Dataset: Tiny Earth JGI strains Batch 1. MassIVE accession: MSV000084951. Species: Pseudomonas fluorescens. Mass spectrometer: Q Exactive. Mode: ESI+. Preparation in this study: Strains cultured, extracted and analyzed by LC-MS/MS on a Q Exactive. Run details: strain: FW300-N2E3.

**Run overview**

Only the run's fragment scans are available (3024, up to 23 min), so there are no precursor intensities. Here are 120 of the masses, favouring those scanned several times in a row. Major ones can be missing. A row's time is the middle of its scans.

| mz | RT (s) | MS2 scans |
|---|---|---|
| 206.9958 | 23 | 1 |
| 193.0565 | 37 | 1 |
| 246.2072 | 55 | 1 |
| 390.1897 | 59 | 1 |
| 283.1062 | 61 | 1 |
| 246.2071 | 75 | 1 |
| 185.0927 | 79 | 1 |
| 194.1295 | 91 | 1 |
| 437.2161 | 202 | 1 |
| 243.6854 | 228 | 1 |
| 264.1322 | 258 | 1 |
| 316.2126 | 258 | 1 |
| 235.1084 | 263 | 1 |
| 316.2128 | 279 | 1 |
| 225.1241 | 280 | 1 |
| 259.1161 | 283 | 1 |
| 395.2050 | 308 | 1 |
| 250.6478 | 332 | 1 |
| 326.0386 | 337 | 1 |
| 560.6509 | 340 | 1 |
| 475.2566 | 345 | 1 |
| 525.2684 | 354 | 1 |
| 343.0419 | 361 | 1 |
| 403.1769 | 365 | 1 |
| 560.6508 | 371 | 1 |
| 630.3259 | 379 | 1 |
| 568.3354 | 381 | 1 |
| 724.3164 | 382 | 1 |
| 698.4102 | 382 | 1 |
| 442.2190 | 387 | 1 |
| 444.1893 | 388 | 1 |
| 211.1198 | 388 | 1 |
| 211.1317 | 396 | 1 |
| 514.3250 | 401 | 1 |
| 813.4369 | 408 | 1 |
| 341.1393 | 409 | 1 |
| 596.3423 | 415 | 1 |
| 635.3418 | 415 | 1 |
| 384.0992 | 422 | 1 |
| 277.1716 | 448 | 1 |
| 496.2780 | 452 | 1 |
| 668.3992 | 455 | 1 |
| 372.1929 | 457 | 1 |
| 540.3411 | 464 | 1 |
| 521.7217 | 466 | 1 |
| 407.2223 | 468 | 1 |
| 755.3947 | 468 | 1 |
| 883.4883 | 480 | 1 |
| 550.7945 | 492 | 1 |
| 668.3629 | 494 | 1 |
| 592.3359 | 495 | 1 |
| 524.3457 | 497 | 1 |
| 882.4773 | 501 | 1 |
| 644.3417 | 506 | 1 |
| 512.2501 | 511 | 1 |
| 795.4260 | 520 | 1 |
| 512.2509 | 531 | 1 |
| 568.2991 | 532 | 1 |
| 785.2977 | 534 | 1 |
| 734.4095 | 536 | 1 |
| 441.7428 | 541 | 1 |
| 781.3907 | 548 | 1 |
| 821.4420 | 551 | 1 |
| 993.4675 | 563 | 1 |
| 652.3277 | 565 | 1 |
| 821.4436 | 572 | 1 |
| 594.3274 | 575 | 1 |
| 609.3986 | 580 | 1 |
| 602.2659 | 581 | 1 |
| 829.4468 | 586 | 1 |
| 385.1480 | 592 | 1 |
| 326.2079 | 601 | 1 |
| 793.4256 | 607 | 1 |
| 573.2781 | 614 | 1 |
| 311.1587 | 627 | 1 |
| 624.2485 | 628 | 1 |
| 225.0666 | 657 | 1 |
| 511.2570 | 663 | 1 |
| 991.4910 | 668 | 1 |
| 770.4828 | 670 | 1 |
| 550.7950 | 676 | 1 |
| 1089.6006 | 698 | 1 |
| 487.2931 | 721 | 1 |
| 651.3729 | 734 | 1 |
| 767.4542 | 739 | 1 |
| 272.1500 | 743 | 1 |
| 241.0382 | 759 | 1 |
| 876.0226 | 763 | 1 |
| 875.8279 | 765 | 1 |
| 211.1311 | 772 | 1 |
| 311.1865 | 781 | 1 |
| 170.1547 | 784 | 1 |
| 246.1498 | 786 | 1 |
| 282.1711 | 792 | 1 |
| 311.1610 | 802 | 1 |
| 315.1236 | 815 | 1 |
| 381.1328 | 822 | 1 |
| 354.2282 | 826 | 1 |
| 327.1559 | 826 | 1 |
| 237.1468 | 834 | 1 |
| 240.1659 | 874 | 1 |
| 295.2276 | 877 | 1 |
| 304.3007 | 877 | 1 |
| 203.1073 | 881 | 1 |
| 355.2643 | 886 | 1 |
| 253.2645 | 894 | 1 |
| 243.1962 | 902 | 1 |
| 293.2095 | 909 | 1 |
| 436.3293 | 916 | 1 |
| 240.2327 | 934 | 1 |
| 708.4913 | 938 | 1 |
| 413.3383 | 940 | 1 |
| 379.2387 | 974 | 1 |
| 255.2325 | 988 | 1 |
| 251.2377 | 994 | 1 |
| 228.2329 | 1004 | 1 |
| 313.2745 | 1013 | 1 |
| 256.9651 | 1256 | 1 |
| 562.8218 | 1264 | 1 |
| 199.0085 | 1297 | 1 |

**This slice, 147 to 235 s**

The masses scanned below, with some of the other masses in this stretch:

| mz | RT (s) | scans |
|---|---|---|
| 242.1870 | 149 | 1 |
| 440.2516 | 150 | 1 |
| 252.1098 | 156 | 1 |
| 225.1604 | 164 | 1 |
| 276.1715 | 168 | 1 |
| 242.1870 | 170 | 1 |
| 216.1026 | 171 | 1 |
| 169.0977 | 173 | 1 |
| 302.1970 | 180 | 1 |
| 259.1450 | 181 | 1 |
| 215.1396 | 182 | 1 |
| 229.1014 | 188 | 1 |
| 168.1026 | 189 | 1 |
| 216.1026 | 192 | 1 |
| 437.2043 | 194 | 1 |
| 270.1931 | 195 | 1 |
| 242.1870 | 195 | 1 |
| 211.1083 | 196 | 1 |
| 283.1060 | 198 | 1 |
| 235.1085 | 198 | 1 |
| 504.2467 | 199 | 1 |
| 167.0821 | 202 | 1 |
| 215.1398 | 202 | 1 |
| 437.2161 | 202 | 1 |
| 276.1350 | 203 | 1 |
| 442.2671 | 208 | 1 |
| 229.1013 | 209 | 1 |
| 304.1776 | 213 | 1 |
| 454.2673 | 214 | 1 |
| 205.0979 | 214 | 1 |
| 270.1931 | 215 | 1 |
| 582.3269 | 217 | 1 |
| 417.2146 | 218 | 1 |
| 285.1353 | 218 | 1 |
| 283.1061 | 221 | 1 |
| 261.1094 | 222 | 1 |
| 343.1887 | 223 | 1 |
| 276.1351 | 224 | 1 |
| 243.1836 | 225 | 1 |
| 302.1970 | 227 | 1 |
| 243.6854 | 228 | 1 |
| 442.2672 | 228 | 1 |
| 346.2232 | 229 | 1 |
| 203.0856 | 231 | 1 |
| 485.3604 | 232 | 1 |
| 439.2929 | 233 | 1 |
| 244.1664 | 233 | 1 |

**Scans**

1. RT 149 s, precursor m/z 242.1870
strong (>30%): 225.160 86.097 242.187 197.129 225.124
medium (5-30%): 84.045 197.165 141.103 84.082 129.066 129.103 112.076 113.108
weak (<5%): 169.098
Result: Ion formula C12H24N3O2+; adduct and structure open. Class: Carboximidic acids and derivatives.
Fragment ions: m/z 84.045 C4H6NO+; m/z 84.082 C5H10N+; m/z 86.097 C5H12N+; m/z 112.076 C6H10NO+; m/z 113.108 C6H13N2+; m/z 129.066 C5H9N2O2+; m/z 129.103 C6H13N2O+; m/z 141.103 C7H13N2O+; m/z 197.129 C10H17N2O2+ loss of C2H7N; m/z 197.165 C11H21N2O+ loss of CH3NO; m/z 225.160 C12H21N2O2+ loss of NH3; m/z 242.187 C12H24N3O2+ precursor
Structure candidates for C12H23N3O2 [M+H]+, most likely first: 3-(4-aminobutyl)-6-(2-methylpropyl)piperazine-2,5-dione, CC(C)CC1NC(=O)C(CCCCN)NC1=O 0.19; 3-(4-aminobutyl)-6-[(2S)-butan-2-yl]piperazine-2,5-dione, CCC(C)C1NC(=O)C(CCCCN)NC1=O (in silico) 0.04; something else 0.77

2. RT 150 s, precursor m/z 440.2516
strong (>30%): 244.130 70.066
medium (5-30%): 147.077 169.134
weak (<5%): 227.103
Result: Likely formula C20H33N5O6 ([M+H]+, ion C20H34N5O6+). Class: Polypeptides.
Fragment ions: m/z 70.066 C4H8N+; m/z 147.077 C5H11N2O3+; m/z 169.134 C9H17N2O+; m/z 227.103 C10H15N2O4+; m/z 244.130 C10H18N3O4+
Structure candidates for C20H33N5O6 [M+H]+, most likely first: CC(C)C(NC(=O)C1CCCN1)C(=O)N1CCCC1C(=O)NC(CCC(N)=O)C(=O)O (in silico) 0.22; something else 0.78

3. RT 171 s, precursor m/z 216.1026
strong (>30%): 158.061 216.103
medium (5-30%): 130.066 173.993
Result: Likely formula C13H13NO2 ([M+H]+, ion C13H14NO2+).
Fragment ions: m/z 130.066 C9H8N+ loss of C4H6O2; m/z 158.061 C10H8NO+ loss of C3H6O; m/z 216.103 C13H14NO2+ precursor

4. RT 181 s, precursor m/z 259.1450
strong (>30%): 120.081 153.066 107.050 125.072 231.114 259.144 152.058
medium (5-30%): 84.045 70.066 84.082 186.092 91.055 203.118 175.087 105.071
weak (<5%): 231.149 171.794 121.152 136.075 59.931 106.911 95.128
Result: Ion formula C15H19N2O2+; adduct and structure open.
Fragment ions: m/z 70.066 C4H8N+; m/z 84.045 C4H6NO+; m/z 84.082 C5H10N+; m/z 91.055 C7H7+; m/z 105.071 C8H9+; m/z 107.050 C7H7O+; m/z 120.081 C8H10N+; m/z 125.072 C6H9N2O+; m/z 152.058 C7H8N2O2+•; m/z 153.066 C7H9N2O2+; m/z 175.087 C10H11N2O+ loss of C5H8O; m/z 186.092 C12H12NO+ loss of C3H7NO; m/z 203.118 C12H15N2O+ loss of C3H4O; m/z 231.114 C13H15N2O2+ loss of C2H4; m/z 231.149 C14H19N2O+ loss of CO; m/z 259.144 C15H19N2O2+ precursor

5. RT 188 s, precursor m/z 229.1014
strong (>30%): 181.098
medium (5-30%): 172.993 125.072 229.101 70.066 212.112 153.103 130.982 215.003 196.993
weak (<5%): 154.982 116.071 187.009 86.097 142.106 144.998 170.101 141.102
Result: Likely formula C10H16N2O2S ([M+H]+, ion C10H17N2O2S+).
Fragment ions: m/z 70.066 C4H8N+; m/z 86.097 C5H12N+; m/z 116.071 C5H10NO2+; m/z 125.072 C6H9N2O+; m/z 153.103 C8H13N2O+ loss of C2H4OS; m/z 181.098 C9H13N2O2+ loss of CH4S; m/z 229.101 C10H17N2O2S+ precursor
Structure candidates for C10H16N2O2S [M+H]+, most likely first: cyclo(methionylpropyl), CSCCC1NC(=O)C2CCCN2C1=O 0.30; something else 0.70

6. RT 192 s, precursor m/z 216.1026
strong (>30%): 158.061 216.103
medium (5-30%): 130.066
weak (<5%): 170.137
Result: Likely formula C13H13NO2 ([M+H]+, ion C13H14NO2+).
Fragment ions: m/z 130.066 C9H8N+ loss of C4H6O2; m/z 158.061 C10H8NO+ loss of C3H6O; m/z 216.103 C13H14NO2+ precursor

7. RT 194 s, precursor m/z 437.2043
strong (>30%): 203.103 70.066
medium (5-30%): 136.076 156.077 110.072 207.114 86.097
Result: Likely formula C20H28N4O7 ([M+H]+, ion C20H29N4O7+). Class: Polypeptides.
Fragment ions: m/z 70.066 C4H8N+; m/z 86.097 C5H12N+; m/z 110.072 C5H8N3+; m/z 136.076 C8H10NO+; m/z 156.077 C6H10N3O2+; m/z 203.103 C8H15N2O4+; m/z 207.114 C11H15N2O2+
Structure candidates for C20H28N4O7 [M+H]+, most likely first: CC(NC(=O)C(N)Cc1ccc(O)cc1)C(=O)N1CCCC1C(=O)NC(CO)C(=O)O (in silico) 0.10; CC(N)C(=O)NC(Cc1ccc(O)cc1)C(=O)N1CCCC1C(=O)NC(CO)C(=O)O (in silico) 0.06; something else 0.84

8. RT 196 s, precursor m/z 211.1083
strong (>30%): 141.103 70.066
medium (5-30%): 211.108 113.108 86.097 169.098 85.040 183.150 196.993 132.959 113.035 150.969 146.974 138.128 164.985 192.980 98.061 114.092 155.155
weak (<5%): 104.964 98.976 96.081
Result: Ion formula C10H15N2O3+; adduct and structure open. Class: Carboxylic acids and derivatives.
Fragment ions: m/z 70.066 C4H8N+; m/z 85.040 C3H5N2O+; m/z 86.097 C5H12N+; m/z 96.081 C6H10N+; m/z 98.061 C5H8NO+; m/z 113.035 C4H5N2O2+ loss of C6H10O; m/z 113.108 C6H13N2+ loss of C4H2O3; m/z 114.092 C6H12NO+ loss of C4H3NO2; m/z 141.103 C7H13N2O+ loss of C3H2O2; m/z 169.098 C8H13N2O2+ loss of C2H2O; m/z 211.108 C10H15N2O3+ precursor

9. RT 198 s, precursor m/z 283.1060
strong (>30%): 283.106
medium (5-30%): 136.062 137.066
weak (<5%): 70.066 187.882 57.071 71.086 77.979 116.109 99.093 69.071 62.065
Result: cyclo(tyrosyl-prolyl), O=C1NC(Cc2ccc(O)cc2)C(=O)N2CCCC12 or a close isomer (C14H16N2O3, [M+Na]+). Class: Carboxylic acids and derivatives. Another ion of the same compound would help confirm this.
Fragment ions: m/z 57.071 C4H9+; m/z 69.071 C5H9+; m/z 70.066 C4H8N+; m/z 71.086 C5H11+; m/z 99.093 C5H11N2+; m/z 283.106 C14H16N2NaO3+ precursor

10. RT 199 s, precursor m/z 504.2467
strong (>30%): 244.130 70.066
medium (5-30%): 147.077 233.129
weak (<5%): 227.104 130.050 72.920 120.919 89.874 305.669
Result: Likely formula C24H33N5O7 ([M+H]+, ion C24H34N5O7+). Class: Polypeptides.
Fragment ions: m/z 70.066 C4H8N+; m/z 130.050 C5H8NO3+; m/z 147.077 C5H11N2O3+; m/z 227.104 C10H15N2O4+; m/z 233.129 C13H17N2O2+; m/z 244.130 C10H18N3O4+
Structure candidates for C24H33N5O7 [M+H]+, most likely first: NC(=O)CCC(NC(=O)C1CCCN1C(=O)C(Cc1ccc(O)cc1)NC(=O)C1CCCN1)C(=O)O (in silico) 0.23; something else 0.77

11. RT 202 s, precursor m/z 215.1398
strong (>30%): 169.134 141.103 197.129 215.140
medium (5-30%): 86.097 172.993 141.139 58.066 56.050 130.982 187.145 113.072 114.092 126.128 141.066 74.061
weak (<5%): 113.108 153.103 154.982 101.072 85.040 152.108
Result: Likely formula C10H18N2O3 ([M+H]+, ion C10H19N2O3+).
Fragment ions: m/z 56.050 C3H6N+; m/z 58.066 C3H8N+; m/z 74.061 C3H8NO+; m/z 86.097 C5H12N+; m/z 113.072 C5H9N2O+; m/z 113.108 C6H13N2+; m/z 114.092 C6H12NO+; m/z 126.128 C8H16N+ loss of C2H3NO3; m/z 141.066 C6H9N2O2+ loss of C4H10O; m/z 141.103 C7H13N2O+ loss of C3H6O2; m/z 141.139 C8H17N2+ loss of C2H2O3; m/z 153.103 C8H13N2O+ loss of C2H6O2; m/z 169.134 C9H17N2O+ loss of CH2O2; m/z 187.145 C9H19N2O2+ loss of CO; m/z 197.129 C10H17N2O2+ loss of H2O; m/z 215.140 C10H19N2O3+ precursor
Structure candidates for C10H18N2O3 [M+H]+, most likely first: CC(C)CC1NC(=O)C(C(C)O)NC1=O 0.13; 3-butan-2-yl-6-(1-hydroxyethyl)piperazine-2,5-dione, CCC(C)C1NC(=O)C(C(C)O)NC1=O (in silico) 0.07; CC(C)CC1NC(C(C)C(=O)O)NC1=O 0.03; something else 0.77

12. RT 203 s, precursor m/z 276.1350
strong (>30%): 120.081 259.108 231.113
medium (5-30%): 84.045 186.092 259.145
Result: Ion formula C14H18N3O3+; adduct and structure open. Class: Carboxylic acids and derivatives.
Fragment ions: m/z 84.045 C4H6NO+; m/z 120.081 C8H10N+; m/z 186.092 C12H12NO+ loss of C2H6N2O2; m/z 231.113 C13H15N2O2+ loss of CH3NO; m/z 259.108 C14H15N2O3+ loss of NH3

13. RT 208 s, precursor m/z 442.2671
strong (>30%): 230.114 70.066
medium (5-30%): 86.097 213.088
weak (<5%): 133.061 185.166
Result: Likely formula C20H35N5O6 ([M+H]+, ion C20H36N5O6+).
Fragment ions: m/z 70.066 C4H8N+; m/z 86.097 C5H12N+; m/z 133.061 C4H9N2O3+; m/z 185.166 C10H21N2O+; m/z 213.088 C9H13N2O4+; m/z 230.114 C9H16N3O4+
Structure candidates for C20H35N5O6 [M+H]+, most likely first: CC(C)CC(N)C(=O)NC(C(=O)N1CCCC1C(=O)NC(CC(N)=O)C(=O)O)C(C)C (in silico) 0.07; CCC(C)C(N)C(=O)NC(C(=O)N1CCCC1C(=O)NC(CC(N)=O)C(=O)O)C(C)C (in silico) 0.04; something else 0.89

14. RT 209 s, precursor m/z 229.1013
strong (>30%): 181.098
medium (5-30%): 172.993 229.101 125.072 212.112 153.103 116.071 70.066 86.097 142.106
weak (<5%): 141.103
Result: Likely formula C10H16N2O2S ([M+H]+, ion C10H17N2O2S+). Class: Carboxylic acids and derivatives.
Fragment ions: m/z 70.066 C4H8N+; m/z 86.097 C5H12N+; m/z 116.071 C5H10NO2+; m/z 125.072 C6H9N2O+; m/z 153.103 C8H13N2O+ loss of C2H4OS; m/z 181.098 C9H13N2O2+ loss of CH4S; m/z 229.101 C10H17N2O2S+ precursor
Structure candidates for C10H16N2O2S [M+H]+, most likely first: cyclo(methionylpropyl), CSCCC1NC(=O)C2CCCN2C1=O 0.30; something else 0.70

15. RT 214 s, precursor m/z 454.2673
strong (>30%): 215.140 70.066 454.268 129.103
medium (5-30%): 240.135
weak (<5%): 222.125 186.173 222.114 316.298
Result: Likely formula C21H35N5O6 ([M+H]+, ion C21H36N5O6+).
Fragment ions: m/z 70.066 C4H8N+; m/z 129.103 C6H13N2O+; m/z 215.140 C10H19N2O3+; m/z 222.125 C11H16N3O2+; m/z 240.135 C11H18N3O3+; m/z 454.268 C21H36N5O6+ precursor
Structure candidates for C21H35N5O6 [M+H]+, most likely first: CC(C)C(NC(=O)C1CCCN1C(=O)C(CCCCN)NC(=O)C1CCC(=O)N1)C(=O)O (in silico) 0.21; something else 0.79

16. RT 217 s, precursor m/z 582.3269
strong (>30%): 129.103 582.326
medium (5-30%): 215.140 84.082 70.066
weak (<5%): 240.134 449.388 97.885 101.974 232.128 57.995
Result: Likely formula C26H43N7O8 ([M+H]+, ion C26H44N7O8+).
Fragment ions: m/z 70.066 C4H8N+; m/z 84.082 C5H10N+; m/z 129.103 C6H13N2O+; m/z 215.140 C10H19N2O3+; m/z 582.326 C26H44N7O8+ precursor
Structure candidates for C26H43N7O8 [M+H]+, most likely first: CC(C)C(NC(=O)C1CCCN1C(=O)C(CCCCN)NC(=O)C(CCC(N)=O)NC(=O)C1CCC(=O)N1)C(=O)O (in silico) 0.21; something else 0.79

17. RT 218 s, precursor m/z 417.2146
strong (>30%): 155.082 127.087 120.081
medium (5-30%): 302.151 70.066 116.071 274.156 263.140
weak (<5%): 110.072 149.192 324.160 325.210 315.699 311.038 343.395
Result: Likely formula C21H28N4O5 ([M+H]+, ion C21H29N4O5+).
Fragment ions: m/z 70.066 C4H8N+; m/z 110.072 C5H8N3+; m/z 116.071 C5H10NO2+; m/z 120.081 C8H10N+; m/z 127.087 C6H11N2O+; m/z 155.082 C7H11N2O2+; m/z 263.140 C14H19N2O3+; m/z 274.156 C15H20N3O2+; m/z 302.151 C16H20N3O3+
Structure candidates for C21H28N4O5 [M+H]+, most likely first: NCC(=O)N1CCCC1C(=O)NC(Cc1ccccc1)C(=O)N1CCCC1C(=O)O (in silico) 0.21; something else 0.79

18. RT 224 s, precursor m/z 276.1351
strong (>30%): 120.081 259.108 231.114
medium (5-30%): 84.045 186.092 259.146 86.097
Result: Ion formula C14H18N3O3+; adduct and structure open. Class: Carboxylic acids and derivatives.
Fragment ions: m/z 84.045 C4H6NO+; m/z 86.097 C5H12N+; m/z 120.081 C8H10N+; m/z 186.092 C12H12NO+ loss of C2H6N2O2; m/z 231.114 C13H15N2O2+ loss of CH3NO; m/z 259.108 C14H15N2O3+ loss of NH3

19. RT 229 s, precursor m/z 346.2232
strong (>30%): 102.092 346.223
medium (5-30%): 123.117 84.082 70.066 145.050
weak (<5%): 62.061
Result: Likely formula C17H31NO6 ([M+H]+, ion C17H32NO6+).
Fragment ions: m/z 70.066 C4H8N+; m/z 84.082 C5H10N+; m/z 102.092 C5H12NO+; m/z 123.117 C9H15+; m/z 145.050 C6H9O4+; m/z 346.223 C17H32NO6+ precursor
Structure candidates for C17H31NO6 [M+H]+, most likely first: CC1(C)CC(OC(=O)CCC(=O)OCCO)CC(C)(C)N1CCO (in silico) 0.16; CC1(C)CC(OCCOC(=O)CCC(=O)O)CC(C)(C)N1CCO (in silico) 0.05; something else 0.79

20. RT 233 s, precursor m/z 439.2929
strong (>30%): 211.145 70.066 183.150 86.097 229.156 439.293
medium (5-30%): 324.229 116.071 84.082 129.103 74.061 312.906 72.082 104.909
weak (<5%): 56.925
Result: Likely formula C22H38N4O5 ([M+H]+, ion C22H39N4O5+).
Fragment ions: m/z 70.066 C4H8N+; m/z 72.082 C4H10N+; m/z 74.061 C3H8NO+; m/z 84.082 C5H10N+; m/z 86.097 C5H12N+; m/z 116.071 C5H10NO2+; m/z 129.103 C6H13N2O+; m/z 183.150 C10H19N2O+; m/z 211.145 C11H19N2O2+; m/z 229.156 C11H21N2O3+; m/z 324.229 C17H30N3O3+; m/z 439.293 C22H39N4O5+ precursor
Structure candidates for C22H38N4O5 [M+H]+, most likely first: CC(C)CC(N)C(=O)N1CCCC1C(=O)N1CCCC1C(=O)NC(CC(C)C)C(=O)O 0.04; CCC(C)C(NC(=O)C1CCCN1C(=O)C1CCCN1C(=O)C(N)CC(C)C)C(=O)O (in silico) 0.04; CCC(C)C(N)C(=O)N1CCCC1C(=O)N1CCCC1C(=O)NC(C(=O)O)C(C)CC (in silico) 0.03; CCC(C)C(N)C(=O)N1CCCC1C(=O)N1CCCC1C(=O)NC(CC(C)C)C(=O)O (in silico) 0.03; something else 0.86

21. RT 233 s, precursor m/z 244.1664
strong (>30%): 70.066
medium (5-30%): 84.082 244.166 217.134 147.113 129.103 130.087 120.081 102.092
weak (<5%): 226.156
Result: Likely formula C11H21N3O3 ([M+H]+, ion C11H22N3O3+). Class: Carboxylic acids and derivatives.
Fragment ions: m/z 70.066 C4H8N+; m/z 84.082 C5H10N+; m/z 102.092 C5H12NO+; m/z 120.081 C8H10N+; m/z 129.103 C6H13N2O+; m/z 130.087 C6H12NO2+; m/z 147.113 C6H15N2O2+ loss of C5H7NO; m/z 226.156 C11H20N3O2+ loss of H2O; m/z 244.166 C11H22N3O3+ precursor
Structure candidates for C11H21N3O3 [M+H]+, most likely first: Lysylproline, NCCCCC(N)C(=O)N1CCCC1C(=O)O 0.08; prolyllysine, NCCCCC(NC(=O)C1CCCN1)C(=O)O 0.08; something else 0.84

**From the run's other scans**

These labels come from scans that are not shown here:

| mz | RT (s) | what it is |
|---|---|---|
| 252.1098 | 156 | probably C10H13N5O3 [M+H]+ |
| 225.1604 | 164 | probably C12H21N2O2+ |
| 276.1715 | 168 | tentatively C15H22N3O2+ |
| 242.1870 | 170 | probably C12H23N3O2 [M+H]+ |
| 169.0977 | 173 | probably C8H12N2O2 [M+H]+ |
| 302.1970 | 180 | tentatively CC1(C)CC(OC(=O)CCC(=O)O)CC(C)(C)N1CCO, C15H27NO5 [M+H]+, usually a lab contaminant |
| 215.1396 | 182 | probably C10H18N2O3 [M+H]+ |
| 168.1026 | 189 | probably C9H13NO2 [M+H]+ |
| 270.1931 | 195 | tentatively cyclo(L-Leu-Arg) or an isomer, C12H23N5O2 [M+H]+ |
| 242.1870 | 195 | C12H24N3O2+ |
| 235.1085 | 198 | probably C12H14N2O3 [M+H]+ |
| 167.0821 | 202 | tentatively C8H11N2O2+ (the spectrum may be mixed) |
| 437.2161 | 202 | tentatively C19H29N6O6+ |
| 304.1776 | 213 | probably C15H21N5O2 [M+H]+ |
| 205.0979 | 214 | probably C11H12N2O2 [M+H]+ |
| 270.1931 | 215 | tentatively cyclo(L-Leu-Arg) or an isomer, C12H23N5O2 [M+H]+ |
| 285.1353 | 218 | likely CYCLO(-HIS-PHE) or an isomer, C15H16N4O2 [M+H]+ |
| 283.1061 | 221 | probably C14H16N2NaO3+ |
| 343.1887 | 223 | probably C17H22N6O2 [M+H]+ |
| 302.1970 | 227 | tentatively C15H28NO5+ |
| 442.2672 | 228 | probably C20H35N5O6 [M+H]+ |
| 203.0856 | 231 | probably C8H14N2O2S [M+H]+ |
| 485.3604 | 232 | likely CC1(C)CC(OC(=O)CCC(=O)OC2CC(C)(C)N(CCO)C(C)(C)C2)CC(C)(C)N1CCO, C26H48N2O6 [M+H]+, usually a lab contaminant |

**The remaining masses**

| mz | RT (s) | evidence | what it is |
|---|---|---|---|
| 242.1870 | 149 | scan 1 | C12H24N3O2+ |
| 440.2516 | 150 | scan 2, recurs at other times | probably C20H33N5O6 [M+H]+ (perhaps background, or a peak's tail) |
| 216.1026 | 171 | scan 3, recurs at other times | probably C13H13NO2 [M+H]+ (perhaps background, or a peak's tail) |
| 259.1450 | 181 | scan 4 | C15H19N2O2+ |
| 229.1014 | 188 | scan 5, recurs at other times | probably C10H16N2O2S [M+H]+ (perhaps background, or a peak's tail) |
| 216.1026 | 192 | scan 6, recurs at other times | probably C13H13NO2 [M+H]+ (perhaps background, or a peak's tail) |
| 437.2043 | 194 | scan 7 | probably C20H28N4O7 [M+H]+ |
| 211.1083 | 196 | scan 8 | C10H15N2O3+ |
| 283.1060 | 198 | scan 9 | likely cyclo(tyrosyl-prolyl) or an isomer, C14H16N2O3 [M+Na]+ |
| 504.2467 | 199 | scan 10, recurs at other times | probably C24H33N5O7 [M+H]+ (perhaps background, or a peak's tail) |
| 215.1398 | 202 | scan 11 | probably C10H18N2O3 [M+H]+ |
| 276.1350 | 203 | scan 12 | C14H18N3O3+ |
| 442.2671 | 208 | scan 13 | probably C20H35N5O6 [M+H]+ |
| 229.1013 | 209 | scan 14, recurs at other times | probably C10H16N2O2S [M+H]+ (perhaps background, or a peak's tail) |
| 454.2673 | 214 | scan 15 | probably C21H35N5O6 [M+H]+ |
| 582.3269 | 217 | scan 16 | probably C26H43N7O8 [M+H]+ |
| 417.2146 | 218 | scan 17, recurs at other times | probably C21H28N4O5 [M+H]+ (perhaps background, or a peak's tail) |
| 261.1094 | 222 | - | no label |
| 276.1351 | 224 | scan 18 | C14H18N3O3+ |
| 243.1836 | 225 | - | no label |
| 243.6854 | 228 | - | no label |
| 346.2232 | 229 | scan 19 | probably C17H31NO6 [M+H]+ |
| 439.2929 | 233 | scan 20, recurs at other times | probably C22H38N4O5 [M+H]+ (perhaps background, or a peak's tail) |
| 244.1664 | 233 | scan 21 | probably C11H21N3O3 [M+H]+ |